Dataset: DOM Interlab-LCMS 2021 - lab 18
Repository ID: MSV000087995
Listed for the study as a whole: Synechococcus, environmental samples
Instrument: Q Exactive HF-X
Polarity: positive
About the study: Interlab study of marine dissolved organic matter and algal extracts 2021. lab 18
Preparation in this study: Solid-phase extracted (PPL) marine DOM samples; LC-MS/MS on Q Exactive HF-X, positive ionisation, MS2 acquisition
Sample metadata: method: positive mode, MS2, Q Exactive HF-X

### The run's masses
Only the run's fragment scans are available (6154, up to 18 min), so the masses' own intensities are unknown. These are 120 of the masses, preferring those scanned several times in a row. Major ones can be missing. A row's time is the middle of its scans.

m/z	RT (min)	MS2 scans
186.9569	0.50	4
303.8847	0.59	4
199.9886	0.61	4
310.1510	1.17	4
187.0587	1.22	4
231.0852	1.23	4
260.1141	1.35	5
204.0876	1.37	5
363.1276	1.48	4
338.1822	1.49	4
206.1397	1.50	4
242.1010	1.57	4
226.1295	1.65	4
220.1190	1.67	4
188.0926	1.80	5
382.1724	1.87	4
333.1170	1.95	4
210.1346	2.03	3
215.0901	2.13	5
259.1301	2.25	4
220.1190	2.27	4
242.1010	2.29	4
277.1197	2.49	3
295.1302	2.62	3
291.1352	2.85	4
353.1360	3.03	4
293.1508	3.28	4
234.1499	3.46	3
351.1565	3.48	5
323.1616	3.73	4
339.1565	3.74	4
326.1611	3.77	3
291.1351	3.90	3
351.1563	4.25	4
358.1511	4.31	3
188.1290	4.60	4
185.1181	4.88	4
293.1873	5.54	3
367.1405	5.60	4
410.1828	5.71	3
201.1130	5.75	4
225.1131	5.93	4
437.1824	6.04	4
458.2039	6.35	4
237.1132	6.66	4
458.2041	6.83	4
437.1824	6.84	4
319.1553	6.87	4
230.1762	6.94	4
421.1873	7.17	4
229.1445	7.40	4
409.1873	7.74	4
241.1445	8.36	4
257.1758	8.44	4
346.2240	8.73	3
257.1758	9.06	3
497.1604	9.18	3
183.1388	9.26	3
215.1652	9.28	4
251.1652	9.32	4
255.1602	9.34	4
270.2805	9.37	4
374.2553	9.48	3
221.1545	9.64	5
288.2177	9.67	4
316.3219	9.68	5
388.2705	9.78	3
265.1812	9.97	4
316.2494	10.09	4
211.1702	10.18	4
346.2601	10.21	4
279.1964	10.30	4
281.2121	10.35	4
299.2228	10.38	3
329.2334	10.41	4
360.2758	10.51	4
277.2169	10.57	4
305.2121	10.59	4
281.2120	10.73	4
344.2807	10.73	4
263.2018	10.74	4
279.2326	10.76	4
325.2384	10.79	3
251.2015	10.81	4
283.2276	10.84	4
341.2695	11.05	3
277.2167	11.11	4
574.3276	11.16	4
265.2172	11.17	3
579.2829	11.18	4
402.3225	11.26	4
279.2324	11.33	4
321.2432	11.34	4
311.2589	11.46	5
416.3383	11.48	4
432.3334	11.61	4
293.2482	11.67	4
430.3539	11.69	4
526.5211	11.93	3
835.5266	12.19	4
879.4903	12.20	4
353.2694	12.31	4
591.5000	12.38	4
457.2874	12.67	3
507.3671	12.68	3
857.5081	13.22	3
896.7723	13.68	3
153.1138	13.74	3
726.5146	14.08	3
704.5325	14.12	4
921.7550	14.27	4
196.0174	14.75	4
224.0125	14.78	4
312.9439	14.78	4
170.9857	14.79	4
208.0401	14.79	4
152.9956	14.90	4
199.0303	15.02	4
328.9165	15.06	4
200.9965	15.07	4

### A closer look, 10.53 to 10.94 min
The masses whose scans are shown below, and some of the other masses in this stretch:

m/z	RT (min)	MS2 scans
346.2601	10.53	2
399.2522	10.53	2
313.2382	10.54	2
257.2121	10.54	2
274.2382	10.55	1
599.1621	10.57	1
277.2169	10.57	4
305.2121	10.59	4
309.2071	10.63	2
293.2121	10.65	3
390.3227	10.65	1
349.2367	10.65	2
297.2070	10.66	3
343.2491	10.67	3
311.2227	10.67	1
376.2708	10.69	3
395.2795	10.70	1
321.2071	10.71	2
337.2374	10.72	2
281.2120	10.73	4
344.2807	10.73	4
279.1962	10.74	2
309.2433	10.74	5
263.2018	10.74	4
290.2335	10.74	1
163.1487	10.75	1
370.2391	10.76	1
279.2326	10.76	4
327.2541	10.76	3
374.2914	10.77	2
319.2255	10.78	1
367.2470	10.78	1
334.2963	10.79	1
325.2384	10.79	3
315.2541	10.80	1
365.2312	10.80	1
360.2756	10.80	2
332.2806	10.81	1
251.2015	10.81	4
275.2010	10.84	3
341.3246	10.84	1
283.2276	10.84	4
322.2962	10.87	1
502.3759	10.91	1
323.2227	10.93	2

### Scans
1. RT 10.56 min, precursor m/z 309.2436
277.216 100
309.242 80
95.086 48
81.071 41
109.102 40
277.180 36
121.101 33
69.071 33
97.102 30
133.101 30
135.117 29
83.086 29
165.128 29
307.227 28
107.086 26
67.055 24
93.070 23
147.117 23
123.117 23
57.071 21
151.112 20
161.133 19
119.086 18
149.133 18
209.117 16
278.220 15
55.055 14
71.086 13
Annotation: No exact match. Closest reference: FA 18:1;O methyl ester ([M+H-H2O]+ 295.2632), shifted by +13.9793 (+O -H2). Ion formula C19H33O3+. Most simply CH2 oxidized to a carbonyl, position undetermined. Treat the relationship as a lead only.
Assigned peaks:
- 55.055 = C4H7+
- 57.071 = C4H9+
- 67.055 = C5H7+
- 69.071 = C5H9+
- 71.086 = C5H11+
- 81.071 = C6H9+
- 83.086 = C6H11+
- 93.070 = C7H9+
- 95.086 = C7H11+
- 97.102 = C7H13+
- 107.086 = C8H11+
- 109.102 = C8H13+
- 119.086 = C9H11+ (C10H22O3 lost)
- 123.117 = C9H15+ (C10H18O3 lost)
- 133.101 = C10H13+ (C9H20O3 lost)
- 135.117 = C10H15+ (C9H18O3 lost)
- 147.117 = C11H15+ (C8H18O3 lost)
- 149.133 = C11H17+ (C8H16O3 lost)
- 151.112 = C10H15O+ (C9H18O2 lost)
- 161.133 = C12H17+ (C7H16O3 lost)
- 165.128 = C11H17O+ (C8H16O2 lost)
- 277.216 = C18H29O2+ (CH4O lost)
- 309.242 = C19H33O3+ precursor

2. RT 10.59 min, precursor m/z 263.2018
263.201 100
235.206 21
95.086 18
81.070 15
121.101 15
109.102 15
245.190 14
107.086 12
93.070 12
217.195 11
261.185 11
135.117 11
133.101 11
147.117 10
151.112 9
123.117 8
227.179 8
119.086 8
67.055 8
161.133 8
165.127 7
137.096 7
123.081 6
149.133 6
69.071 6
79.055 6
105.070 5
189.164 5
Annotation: Ion formula C17H27O2+; adduct and structure open. Confidence 1.00.
Assigned peaks:
- 67.055 = C5H7+ (C12H20O2 lost)
- 69.071 = C5H9+ (C12H18O2 lost)
- 79.055 = C6H7+ (C11H20O2 lost)
- 81.070 = C6H9+ (C11H18O2 lost)
- 93.070 = C7H9+ (C10H18O2 lost)
- 95.086 = C7H11+ (C10H16O2 lost)
- 105.070 = C8H9+ (C9H18O2 lost)
- 107.086 = C8H11+ (C9H16O2 lost)
- 109.102 = C8H13+ (C9H14O2 lost)
- 119.086 = C9H11+ (C8H16O2 lost)
- 123.081 = C8H11O+ (C9H16O lost)
- 123.117 = C9H15+ (C8H12O2 lost)
- 133.101 = C10H13+ (C7H14O2 lost)
- 135.117 = C10H15+ (C7H12O2 lost)
- 137.096 = C9H13O+ (C8H14O lost)
- 147.117 = C11H15+ (C6H12O2 lost)
- 149.133 = C11H17+ (C6H10O2 lost)
- 151.112 = C10H15O+ (C7H12O lost)
- 161.133 = C12H17+ (C5H10O2 lost)
- 165.127 = C11H17O+ (C6H10O lost)
- 189.164 = C14H21+ (C3H6O2 lost)
- 217.195 = C16H25+ (CH2O2 lost)
- 227.179 = C17H23+ (2 H2O lost)
- 235.206 = C16H27O+ (CO lost)
- 245.190 = C17H25O+ (H2O lost)
- 263.201 = C17H27O2+ precursor

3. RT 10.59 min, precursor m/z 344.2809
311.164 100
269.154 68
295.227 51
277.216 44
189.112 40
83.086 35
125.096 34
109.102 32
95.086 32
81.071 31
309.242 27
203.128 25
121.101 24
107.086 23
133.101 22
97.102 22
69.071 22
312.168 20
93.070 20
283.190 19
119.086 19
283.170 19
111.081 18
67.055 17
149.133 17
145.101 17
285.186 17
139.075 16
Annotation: Ion formula probably C19H38NO4+. Confidence 0.80.
Assigned peaks:
- 67.055 = C5H7+
- 69.071 = C5H9+
- 81.071 = C6H9+
- 83.086 = C6H11+
- 93.070 = C7H9+
- 95.086 = C7H11+
- 97.102 = C7H13+
- 107.086 = C8H11+
- 109.102 = C8H13+
- 111.081 = C7H11O+
- 119.086 = C9H11+
- 125.096 = C8H13O+
- 133.101 = C10H13+
- 139.075 = C8H11O2+
- 145.101 = C11H13+
- 149.133 = C11H17+
- 189.112 = C9H17O4+ (C10H21N lost)
- 203.128 = C10H19O4+ (C9H19N lost)
- 277.216 = C18H29O2+
- 295.227 = C18H31O3+
- 309.242 = C19H33O3+ (H2O + NH3 lost)

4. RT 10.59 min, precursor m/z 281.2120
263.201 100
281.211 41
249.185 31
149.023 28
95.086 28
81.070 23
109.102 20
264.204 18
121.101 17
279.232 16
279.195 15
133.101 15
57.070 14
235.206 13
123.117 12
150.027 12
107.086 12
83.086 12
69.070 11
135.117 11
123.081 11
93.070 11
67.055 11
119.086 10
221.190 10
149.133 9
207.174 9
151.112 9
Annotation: Ion formula C17H29O3+; adduct and structure open. Confidence 1.00.
Assigned peaks:
- 57.070 = C4H9+
- 67.055 = C5H7+
- 69.070 = C5H9+
- 81.070 = C6H9+
- 83.086 = C6H11+ (C11H18O3 lost)
- 93.070 = C7H9+ (C10H20O3 lost)
- 95.086 = C7H11+ (C10H18O3 lost)
- 107.086 = C8H11+ (C9H18O3 lost)
- 109.102 = C8H13+ (C9H16O3 lost)
- 119.086 = C9H11+ (C8H18O3 lost)
- 123.081 = C8H11O+ (C9H18O2 lost)
- 123.117 = C9H15+ (C8H14O3 lost)
- 133.101 = C10H13+ (C7H16O3 lost)
- 135.117 = C10H15+ (C7H14O3 lost)
- 149.133 = C11H17+ (C6H12O3 lost)
- 151.112 = C10H15O+ (C7H14O2 lost)
- 207.174 = C14H23O+ (C3H6O2 lost)
- 221.190 = C15H25O+ (C2H4O2 lost)
- 235.206 = C16H27O+ (CH2O2 lost)
- 249.185 = C16H25O2+ (CH4O lost)
- 263.201 = C17H27O2+ (H2O lost)
- 281.211 = C17H29O3+ precursor

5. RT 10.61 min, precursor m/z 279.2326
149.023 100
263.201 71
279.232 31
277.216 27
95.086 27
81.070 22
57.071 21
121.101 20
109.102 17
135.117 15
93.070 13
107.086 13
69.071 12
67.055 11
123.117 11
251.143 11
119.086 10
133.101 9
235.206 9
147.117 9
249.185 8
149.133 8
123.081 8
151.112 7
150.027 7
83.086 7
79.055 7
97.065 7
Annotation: Ion formula C18H31O2+; adduct and structure open. Confidence 1.00.
Assigned peaks:
- 57.071 = C4H9+
- 67.055 = C5H7+
- 69.071 = C5H9+
- 79.055 = C6H7+
- 81.070 = C6H9+ (C12H22O2 lost)
- 83.086 = C6H11+ (C12H20O2 lost)
- 93.070 = C7H9+ (C11H22O2 lost)
- 95.086 = C7H11+ (C11H20O2 lost)
- 97.065 = C6H9O+ (C12H22O lost)
- 107.086 = C8H11+ (C10H20O2 lost)
- 109.102 = C8H13+ (C10H18O2 lost)
- 119.086 = C9H11+ (C9H20O2 lost)
- 123.081 = C8H11O+ (C10H20O lost)
- 123.117 = C9H15+ (C9H16O2 lost)
- 133.101 = C10H13+ (C8H18O2 lost)
- 135.117 = C10H15+ (C8H16O2 lost)
- 147.117 = C11H15+ (C7H16O2 lost)
- 149.133 = C11H17+ (C7H14O2 lost)
- 151.112 = C10H15O+ (C8H16O lost)
- 235.206 = C16H27O+ (C2H4O lost)
- 249.185 = C16H25O2+ (C2H6 lost)
- 263.201 = C17H27O2+ (CH4 lost)
- 279.232 = C18H31O2+ precursor

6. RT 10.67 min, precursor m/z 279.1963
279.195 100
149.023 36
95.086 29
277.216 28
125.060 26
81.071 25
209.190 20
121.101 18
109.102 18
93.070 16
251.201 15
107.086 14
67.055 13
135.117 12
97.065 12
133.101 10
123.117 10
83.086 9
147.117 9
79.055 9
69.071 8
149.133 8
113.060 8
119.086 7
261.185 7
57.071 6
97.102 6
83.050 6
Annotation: Ion formula C17H27O3+; adduct and structure open. Confidence 1.00.
Assigned peaks:
- 57.071 = C4H9+
- 67.055 = C5H7+
- 69.071 = C5H9+
- 79.055 = C6H7+
- 81.071 = C6H9+ (C11H18O3 lost)
- 83.050 = C5H7O+ (C12H20O2 lost)
- 83.086 = C6H11+ (C11H16O3 lost)
- 93.070 = C7H9+ (C10H18O3 lost)
- 95.086 = C7H11+ (C10H16O3 lost)
- 97.065 = C6H9O+ (C11H18O2 lost)
- 97.102 = C7H13+ (C10H14O3 lost)
- 107.086 = C8H11+ (C9H16O3 lost)
- 109.102 = C8H13+ (C9H14O3 lost)
- 113.060 = C6H9O2+ (C11H18O lost)
- 119.086 = C9H11+ (C8H16O3 lost)
- 123.117 = C9H15+ (C8H12O3 lost)
- 125.060 = C7H9O2+ (C10H18O lost)
- 133.101 = C10H13+ (C7H14O3 lost)
- 135.117 = C10H15+ (C7H12O3 lost)
- 147.117 = C11H15+ (C6H12O3 lost)
- 149.133 = C11H17+ (C6H10O3 lost)
- 209.190 = C14H25O+ (C3H2O2 lost)
- 251.201 = C16H27O2+ (CO lost)
- 261.185 = C17H25O2+ (H2O lost)
- 279.195 = C17H27O3+ precursor

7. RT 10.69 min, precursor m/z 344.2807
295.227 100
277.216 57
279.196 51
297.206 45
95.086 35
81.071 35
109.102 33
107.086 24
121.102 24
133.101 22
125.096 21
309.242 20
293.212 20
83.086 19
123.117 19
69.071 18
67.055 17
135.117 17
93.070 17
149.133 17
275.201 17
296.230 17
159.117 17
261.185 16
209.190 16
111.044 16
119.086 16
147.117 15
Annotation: Ion C19H38NO4+, likely [M+NH4]+ of C19H34O4; structure open. This scan alone may not settle the call. Confidence 0.92.
Assigned peaks:
- 67.055 = C5H7+
- 69.071 = C5H9+
- 81.071 = C6H9+
- 83.086 = C6H11+
- 93.070 = C7H9+
- 95.086 = C7H11+
- 107.086 = C8H11+
- 109.102 = C8H13+
- 111.044 = C6H7O2+
- 119.086 = C9H11+
- 123.117 = C9H15+
- 125.096 = C8H13O+
- 133.101 = C10H13+
- 135.117 = C10H15+
- 147.117 = C11H15+
- 149.133 = C11H17+
- 159.117 = C12H15+
- 209.190 = C14H25O+ (C5H13NO3 lost)
- 277.216 = C18H29O2+
- 295.227 = C18H31O3+
- 309.242 = C19H33O3+ (H2O + NH3 lost)

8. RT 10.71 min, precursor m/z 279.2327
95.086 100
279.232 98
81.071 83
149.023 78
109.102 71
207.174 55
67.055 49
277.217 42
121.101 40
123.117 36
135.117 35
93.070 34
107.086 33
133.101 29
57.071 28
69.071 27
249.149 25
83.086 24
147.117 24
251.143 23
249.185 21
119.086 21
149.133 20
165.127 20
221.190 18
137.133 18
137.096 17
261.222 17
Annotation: A weak lead: FA 18:2;O, C18H32O3, [M+H-H2O]+. Confidence 0.53.
Assigned peaks:
- 57.071 = C4H9+
- 67.055 = C5H7+
- 69.071 = C5H9+
- 81.071 = C6H9+ (C12H22O2 lost)
- 83.086 = C6H11+ (C12H20O2 lost)
- 93.070 = C7H9+ (C11H22O2 lost)
- 95.086 = C7H11+ (C11H20O2 lost)
- 107.086 = C8H11+ (C10H20O2 lost)
- 109.102 = C8H13+ (C10H18O2 lost)
- 119.086 = C9H11+ (C9H20O2 lost)
- 123.117 = C9H15+ (C9H16O2 lost)
- 133.101 = C10H13+ (C8H18O2 lost)
- 135.117 = C10H15+ (C8H16O2 lost)
- 137.096 = C9H13O+ (C9H18O lost)
- 137.133 = C10H17+ (C8H14O2 lost)
- 147.117 = C11H15+ (C7H16O2 lost)
- 149.133 = C11H17+ (C7H14O2 lost)
- 165.127 = C11H17O+ (C7H14O lost)
- 207.174 = C14H23O+ (C4H8O lost)
- 221.190 = C15H25O+ (C3H6O lost)
- 249.185 = C16H25O2+ (C2H6 lost)
- 261.222 = C18H29O+ (H2O lost)
- 279.232 = C18H31O2+ precursor

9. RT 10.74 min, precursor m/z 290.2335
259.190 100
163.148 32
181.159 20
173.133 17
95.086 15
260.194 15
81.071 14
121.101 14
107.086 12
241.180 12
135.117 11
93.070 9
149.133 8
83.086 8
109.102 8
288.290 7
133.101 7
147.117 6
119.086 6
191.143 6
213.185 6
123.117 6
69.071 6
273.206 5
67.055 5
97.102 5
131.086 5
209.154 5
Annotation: Tentatively Dimethyl brassylate, COC(=O)CCCCCCCCCCCC(=O)OC or a related isomer (C15H28O4, [M+NH4]+). Confidence 0.50. Likely class: Fatty Acyls.
Assigned peaks:
- 67.055 = C5H7+
- 69.071 = C5H9+
- 81.071 = C6H9+
- 83.086 = C6H11+
- 93.070 = C7H9+
- 95.086 = C7H11+
- 97.102 = C7H13+ (C8H19NO4 lost)
- 107.086 = C8H11+
- 109.102 = C8H13+
- 119.086 = C9H11+
- 123.117 = C9H15+
- 131.086 = C10H11+
- 133.101 = C10H13+
- 135.117 = C10H15+
- 147.117 = C11H15+
- 149.133 = C11H17+
- 163.148 = C12H19+
- 173.133 = C13H17+
- 181.159 = C12H21O+
- 191.143 = C13H19O+
- 209.154 = C13H21O2+
- 213.185 = C13H25O2+ (C2H7NO2 lost)
- 241.180 = C14H25O3+
- 259.190 = C14H27O4+ (CH5N lost)
- 273.206 = C15H29O4+ (NH3 lost)
Chance of each structure for C15H28O4 [M+NH4]+:
- Dimethyl brassylate, COC(=O)CCCCCCCCCCCC(=O)OC: 0.27
- other: 0.73

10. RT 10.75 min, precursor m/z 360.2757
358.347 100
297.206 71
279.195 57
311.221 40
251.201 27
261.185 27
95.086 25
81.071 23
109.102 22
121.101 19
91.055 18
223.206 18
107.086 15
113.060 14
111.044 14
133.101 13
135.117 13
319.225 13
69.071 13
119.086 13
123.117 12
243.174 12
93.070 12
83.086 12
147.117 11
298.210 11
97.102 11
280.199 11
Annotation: Ion C19H38NO5+, likely [M+NH4]+ of C19H34O5; structure open. Confidence 0.87.
Assigned peaks:
- 69.071 = C5H9+
- 81.071 = C6H9+
- 83.086 = C6H11+
- 91.055 = C7H7+
- 93.070 = C7H9+
- 95.086 = C7H11+
- 97.102 = C7H13+
- 107.086 = C8H11+
- 109.102 = C8H13+
- 111.044 = C6H7O2+
- 113.060 = C6H9O2+
- 119.086 = C9H11+
- 123.117 = C9H15+
- 133.101 = C10H13+
- 135.117 = C10H15+
- 147.117 = C11H15+
- 223.206 = C15H27O+ (C4H11NO4 lost)
- 243.174 = C17H23O+
- 251.201 = C16H27O2+
- 261.185 = C17H25O2+
- 279.195 = C17H27O3+
- 297.206 = C17H29O4+
- 311.221 = C18H31O4+

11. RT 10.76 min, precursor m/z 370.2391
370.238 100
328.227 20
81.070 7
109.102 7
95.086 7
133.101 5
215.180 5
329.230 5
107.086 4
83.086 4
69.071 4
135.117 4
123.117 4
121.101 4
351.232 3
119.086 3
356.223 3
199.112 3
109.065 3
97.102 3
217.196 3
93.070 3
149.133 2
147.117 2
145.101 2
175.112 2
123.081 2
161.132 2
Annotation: Ion formula probably C23H32NO3+. Confidence 0.68.
Assigned peaks:
- 69.071 = C5H9+
- 81.070 = C6H9+
- 83.086 = C6H11+
- 93.070 = C7H9+
- 95.086 = C7H11+
- 97.102 = C7H13+
- 107.086 = C8H11+
- 109.065 = C7H9O+
- 109.102 = C8H13+
- 119.086 = C9H11+
- 123.081 = C8H11O+
- 123.117 = C9H15+
- 133.101 = C10H13+
- 135.117 = C10H15+
- 145.101 = C11H13+
- 147.117 = C11H15+
- 149.133 = C11H17+
- 161.132 = C12H17+
- 175.112 = C12H15O+ (C11H17NO2 lost)
- 199.112 = C14H15O+ (C9H17NO2 lost)
- 215.180 = C16H23+ (C7H9NO3 lost)
- 217.196 = C16H25+ (C7H7NO3 lost)
- 328.227 = C21H30NO2+ (C2H2O lost)
- 356.223 = C22H30NO3+ (CH2 lost)
- 370.238 = C23H32NO3+ precursor

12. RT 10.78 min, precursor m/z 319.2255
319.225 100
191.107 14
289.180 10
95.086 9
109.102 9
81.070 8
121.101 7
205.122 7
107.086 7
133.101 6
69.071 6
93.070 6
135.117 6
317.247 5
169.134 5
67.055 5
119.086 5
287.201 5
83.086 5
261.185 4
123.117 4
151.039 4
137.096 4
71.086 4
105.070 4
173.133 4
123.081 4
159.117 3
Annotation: Ion formula C18H32NaO3+; adduct and structure open. Another ion of the same compound would help confirm this. Confidence 0.98.
Assigned peaks:
- 67.055 = C5H7+
- 69.071 = C5H9+
- 71.086 = C5H11+
- 81.070 = C6H9+
- 83.086 = C6H11+
- 93.070 = C7H9+
- 95.086 = C7H11+
- 105.070 = C8H9+
- 107.086 = C8H11+
- 109.102 = C8H13+
- 119.086 = C9H11+
- 123.081 = C8H11O+ (C10H21NaO2 lost)
- 123.117 = C9H15+ (C9H17NaO3 lost)
- 133.101 = C10H13+
- 135.117 = C10H15+ (C8H17NaO3 lost)
- 137.096 = C9H13O+ (C9H19NaO2 lost)
- 159.117 = C12H15+
- 173.133 = C13H17+
- 319.225 = C18H32NaO3+ precursor

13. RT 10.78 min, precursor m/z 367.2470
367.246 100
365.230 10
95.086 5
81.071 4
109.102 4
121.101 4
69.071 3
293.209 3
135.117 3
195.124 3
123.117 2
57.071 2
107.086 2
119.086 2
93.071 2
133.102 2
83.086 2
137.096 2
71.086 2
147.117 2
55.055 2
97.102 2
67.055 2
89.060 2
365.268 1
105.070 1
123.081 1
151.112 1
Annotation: Ion formula probably C19H36NaO5+. Another ion of the same compound would help confirm this. Confidence 0.88.
Assigned peaks:
- 55.055 = C4H7+
- 57.071 = C4H9+
- 67.055 = C5H7+
- 69.071 = C5H9+
- 71.086 = C5H11+
- 81.071 = C6H9+
- 83.086 = C6H11+
- 93.071 = C7H9+
- 95.086 = C7H11+
- 97.102 = C7H13+
- 105.070 = C8H9+
- 107.086 = C8H11+
- 109.102 = C8H13+
- 119.086 = C9H11+
- 123.081 = C8H11O+
- 123.117 = C9H15+
- 133.102 = C10H13+
- 135.117 = C10H15+
- 137.096 = C9H13O+
- 147.117 = C11H15+
- 151.112 = C10H15O+
- 195.124 = C8H19O5+ (C11H17Na lost)
- 293.209 = C16H30NaO3+ (C3H6O2 lost)
- 367.246 = C19H36NaO5+ precursor

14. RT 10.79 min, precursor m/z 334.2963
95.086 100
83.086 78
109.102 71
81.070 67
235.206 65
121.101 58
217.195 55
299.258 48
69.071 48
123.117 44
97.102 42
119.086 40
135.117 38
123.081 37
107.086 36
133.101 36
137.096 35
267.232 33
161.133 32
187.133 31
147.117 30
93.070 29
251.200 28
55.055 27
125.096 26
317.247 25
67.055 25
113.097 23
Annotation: Ion formula probably C18H40NO4+. Confidence 0.66.
Assigned peaks:
- 55.055 = C4H7+
- 67.055 = C5H7+
- 69.071 = C5H9+
- 81.070 = C6H9+
- 83.086 = C6H11+
- 93.070 = C7H9+
- 95.086 = C7H11+
- 97.102 = C7H13+
- 107.086 = C8H11+
- 109.102 = C8H13+
- 113.097 = C7H13O+
- 119.086 = C9H11+
- 123.081 = C8H11O+
- 123.117 = C9H15+
- 125.096 = C8H13O+
- 133.101 = C10H13+
- 135.117 = C10H15+
- 137.096 = C9H13O+
- 147.117 = C11H15+
- 161.133 = C12H17+
- 217.195 = C16H25+
- 235.206 = C16H27O+
- 267.232 = C17H31O2+
- 299.258 = C18H35O3+ (H2O + NH3 lost)

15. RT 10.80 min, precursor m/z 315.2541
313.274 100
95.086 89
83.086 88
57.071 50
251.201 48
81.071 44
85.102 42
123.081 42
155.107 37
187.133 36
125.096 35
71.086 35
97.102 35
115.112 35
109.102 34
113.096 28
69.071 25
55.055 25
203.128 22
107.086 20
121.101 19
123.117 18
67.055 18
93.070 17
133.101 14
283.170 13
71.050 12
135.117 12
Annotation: Ion C18H35O4+, likely [M+H]+ of C18H34O4; structure open. Confidence 0.85.
Assigned peaks:
- 55.055 = C4H7+
- 57.071 = C4H9+
- 67.055 = C5H7+
- 69.071 = C5H9+
- 71.050 = C4H7O+
- 71.086 = C5H11+
- 81.071 = C6H9+
- 83.086 = C6H11+
- 85.102 = C6H13+
- 93.070 = C7H9+
- 95.086 = C7H11+
- 97.102 = C7H13+
- 107.086 = C8H11+
- 109.102 = C8H13+
- 113.096 = C7H13O+
- 115.112 = C7H15O+
- 123.081 = C8H11O+
- 123.117 = C9H15+ (C9H20O4 lost)
- 125.096 = C8H13O+ (C10H22O3 lost)
- 133.101 = C10H13+
- 135.117 = C10H15+
- 155.107 = C9H15O2+ (C9H20O2 lost)
- 187.133 = C10H19O3+ (C8H16O lost)
- 203.128 = C10H19O4+ (C8H16 lost)
- 251.201 = C16H27O2+

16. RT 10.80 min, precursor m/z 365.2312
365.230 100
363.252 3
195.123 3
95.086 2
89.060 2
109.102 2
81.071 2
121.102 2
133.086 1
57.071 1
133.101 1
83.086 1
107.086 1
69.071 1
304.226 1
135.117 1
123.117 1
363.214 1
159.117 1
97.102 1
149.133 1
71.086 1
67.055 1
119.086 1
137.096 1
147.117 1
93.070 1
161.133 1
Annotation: Elutes with scan 10, and together they fit one molecule, C19H34O5, as [M+NH4]+ there and [M+Na]+ here. That would make the ion C19H34NaO5+.
Assigned peaks:
- 57.071 = C4H9+
- 67.055 = C5H7+
- 69.071 = C5H9+
- 71.086 = C5H11+
- 81.071 = C6H9+
- 83.086 = C6H11+
- 93.070 = C7H9+
- 95.086 = C7H11+
- 97.102 = C7H13+
- 107.086 = C8H11+
- 109.102 = C8H13+
- 119.086 = C9H11+
- 123.117 = C9H15+
- 133.101 = C10H13+
- 135.117 = C10H15+
- 137.096 = C9H13O+
- 147.117 = C11H15+
- 149.133 = C11H17+
- 159.117 = C12H15+
- 161.133 = C12H17+
- 195.123 = C8H19O5+ (C11H15Na lost)
- 365.230 = C19H34NaO5+ precursor

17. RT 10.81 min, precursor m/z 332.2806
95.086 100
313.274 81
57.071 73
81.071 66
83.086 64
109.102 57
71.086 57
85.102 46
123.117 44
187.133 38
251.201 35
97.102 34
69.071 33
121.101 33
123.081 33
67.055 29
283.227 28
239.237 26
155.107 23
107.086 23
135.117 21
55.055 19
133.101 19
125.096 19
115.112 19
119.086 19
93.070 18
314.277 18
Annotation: Appears at about the same time as scan 15, and the two masses fit one molecule, C18H34O4, as [M+H]+ there and [M+NH4]+ here. That would make the ion C18H38NO4+.
Assigned peaks:
- 55.055 = C4H7+
- 57.071 = C4H9+
- 67.055 = C5H7+
- 69.071 = C5H9+
- 71.086 = C5H11+
- 81.071 = C6H9+
- 83.086 = C6H11+
- 85.102 = C6H13+
- 93.070 = C7H9+
- 95.086 = C7H11+
- 97.102 = C7H13+
- 107.086 = C8H11+
- 109.102 = C8H13+
- 115.112 = C7H15O+
- 119.086 = C9H11+
- 123.081 = C8H11O+
- 123.117 = C9H15+
- 125.096 = C8H13O+
- 133.101 = C10H13+
- 135.117 = C10H15+
- 155.107 = C9H15O2+
- 187.133 = C10H19O3+ (C8H19NO lost)
- 239.237 = C16H31O+ (C2H7NO3 lost)
- 251.201 = C16H27O2+
- 283.227 = C17H31O3+

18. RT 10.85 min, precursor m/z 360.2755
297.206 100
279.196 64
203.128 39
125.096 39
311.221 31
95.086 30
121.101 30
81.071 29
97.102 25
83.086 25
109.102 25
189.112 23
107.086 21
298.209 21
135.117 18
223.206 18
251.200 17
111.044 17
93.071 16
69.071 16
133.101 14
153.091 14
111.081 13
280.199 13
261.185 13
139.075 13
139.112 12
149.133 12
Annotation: Ion C19H38NO5+, likely [M+NH4]+ of C19H34O5; structure open. This scan alone may not settle the call. Confidence 0.75.
Assigned peaks:
- 69.071 = C5H9+
- 81.071 = C6H9+
- 83.086 = C6H11+
- 93.071 = C7H9+
- 95.086 = C7H11+
- 97.102 = C7H13+
- 107.086 = C8H11+
- 109.102 = C8H13+
- 111.044 = C6H7O2+
- 111.081 = C7H11O+
- 125.096 = C8H13O+
- 133.101 = C10H13+
- 135.117 = C10H15+
- 139.075 = C8H11O2+
- 139.112 = C9H15O+
- 149.133 = C11H17+
- 153.091 = C9H13O2+
- 189.112 = C9H17O4+ (C10H21NO lost)
- 203.128 = C10H19O4+ (C9H19NO lost)
- 223.206 = C15H27O+ (C4H11NO4 lost)
- 251.200 = C16H27O2+
- 261.185 = C17H25O2+
- 279.196 = C17H27O3+
- 297.206 = C17H29O4+
- 311.221 = C18H31O4+

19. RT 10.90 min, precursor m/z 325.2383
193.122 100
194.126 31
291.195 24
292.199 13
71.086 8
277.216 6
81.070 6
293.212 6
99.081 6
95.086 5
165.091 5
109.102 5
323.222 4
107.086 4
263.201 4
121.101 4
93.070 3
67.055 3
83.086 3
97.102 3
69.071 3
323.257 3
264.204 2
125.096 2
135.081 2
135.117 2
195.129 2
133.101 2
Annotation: Ion C19H33O4+, likely [M+H]+ of C19H32O4; structure open. Confidence 0.83.
Assigned peaks:
- 71.086 = C5H11+
- 81.070 = C6H9+
- 95.086 = C7H11+
- 99.081 = C6H11O+
- 107.086 = C8H11+
- 109.102 = C8H13+
- 165.091 = C10H13O2+ (C9H20O2 lost)
- 193.122 = C12H17O2+ (C7H16O2 lost)
- 263.201 = C17H27O2+ (C2H6O2 lost)
- 277.216 = C18H29O2+ (CH4O2 lost)
- 291.195 = C18H27O3+
- 293.212 = C18H29O3+ (CH4O lost)

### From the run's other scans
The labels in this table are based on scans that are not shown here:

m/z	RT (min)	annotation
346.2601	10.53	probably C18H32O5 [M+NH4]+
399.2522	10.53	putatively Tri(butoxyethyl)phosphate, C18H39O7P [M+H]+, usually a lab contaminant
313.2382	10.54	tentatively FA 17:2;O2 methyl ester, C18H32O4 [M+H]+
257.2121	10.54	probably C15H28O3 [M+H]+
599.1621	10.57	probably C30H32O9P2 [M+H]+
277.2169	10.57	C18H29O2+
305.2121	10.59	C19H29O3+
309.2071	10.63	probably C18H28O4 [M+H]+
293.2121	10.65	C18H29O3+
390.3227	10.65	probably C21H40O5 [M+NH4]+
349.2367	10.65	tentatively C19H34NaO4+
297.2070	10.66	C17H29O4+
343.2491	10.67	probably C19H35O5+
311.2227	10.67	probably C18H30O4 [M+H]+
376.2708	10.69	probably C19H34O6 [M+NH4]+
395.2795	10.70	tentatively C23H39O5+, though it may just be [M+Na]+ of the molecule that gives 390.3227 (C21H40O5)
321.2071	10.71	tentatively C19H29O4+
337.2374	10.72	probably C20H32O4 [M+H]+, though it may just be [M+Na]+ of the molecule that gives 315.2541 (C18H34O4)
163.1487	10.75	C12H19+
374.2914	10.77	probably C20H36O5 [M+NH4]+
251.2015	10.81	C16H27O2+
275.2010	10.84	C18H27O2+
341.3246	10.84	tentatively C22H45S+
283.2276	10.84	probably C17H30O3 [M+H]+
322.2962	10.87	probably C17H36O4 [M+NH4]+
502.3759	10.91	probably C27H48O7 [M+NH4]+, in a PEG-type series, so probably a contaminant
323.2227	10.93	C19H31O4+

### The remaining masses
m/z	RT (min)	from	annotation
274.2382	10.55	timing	probably [M+NH4]+ of the molecule that gives 257.2121 (C15H28O3)
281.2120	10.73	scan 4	C17H29O3+
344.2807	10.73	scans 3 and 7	probably C19H34O4 [M+NH4]+
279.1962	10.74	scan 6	C17H27O3+
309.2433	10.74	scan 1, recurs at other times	C19H33O3+ (perhaps background, or a peak's tail)
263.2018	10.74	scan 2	C17H27O2+
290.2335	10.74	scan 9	tentatively Dimethyl brassylate or an isomer, C15H28O4 [M+NH4]+
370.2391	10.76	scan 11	tentatively C23H32NO3+
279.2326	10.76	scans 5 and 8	tentatively FA 18:2;O, C18H32O3 [M+H-H2O]+
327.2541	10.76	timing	probably [M+H]+ of the molecule that gives 344.2807 (C19H34O4)
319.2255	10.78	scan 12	probably C18H32NaO3+
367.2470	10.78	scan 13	tentatively C19H36NaO5+
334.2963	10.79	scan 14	tentatively C18H40NO4+
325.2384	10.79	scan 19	probably C19H32O4 [M+H]+
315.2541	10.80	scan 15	probably C18H34O4 [M+H]+
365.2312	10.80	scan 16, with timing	probably [M+Na]+ of the molecule that gives 360.2756 (C19H34O5)
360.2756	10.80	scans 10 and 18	probably C19H34O5 [M+NH4]+
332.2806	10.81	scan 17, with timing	probably [M+NH4]+ of the molecule that gives 315.2541 (C18H34O4)

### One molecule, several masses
- At 10.54 min, 2 masses probably come from one molecule, C15H28O3: 257.2121 [M+H]+ and 274.2382 [M+NH4]+.
- At 10.73 min, 2 masses probably come from one molecule, C19H34O4: 344.2807 [M+NH4]+ and 327.2541 [M+H]+.
- At 10.80 min, 2 masses probably come from one molecule, C18H34O4: 315.2541 [M+H]+ and 332.2806 [M+NH4]+.
- At 10.80 min, 2 masses probably come from one molecule, C19H34O5: 360.2756 [M+NH4]+ and 365.2312 [M+Na]+.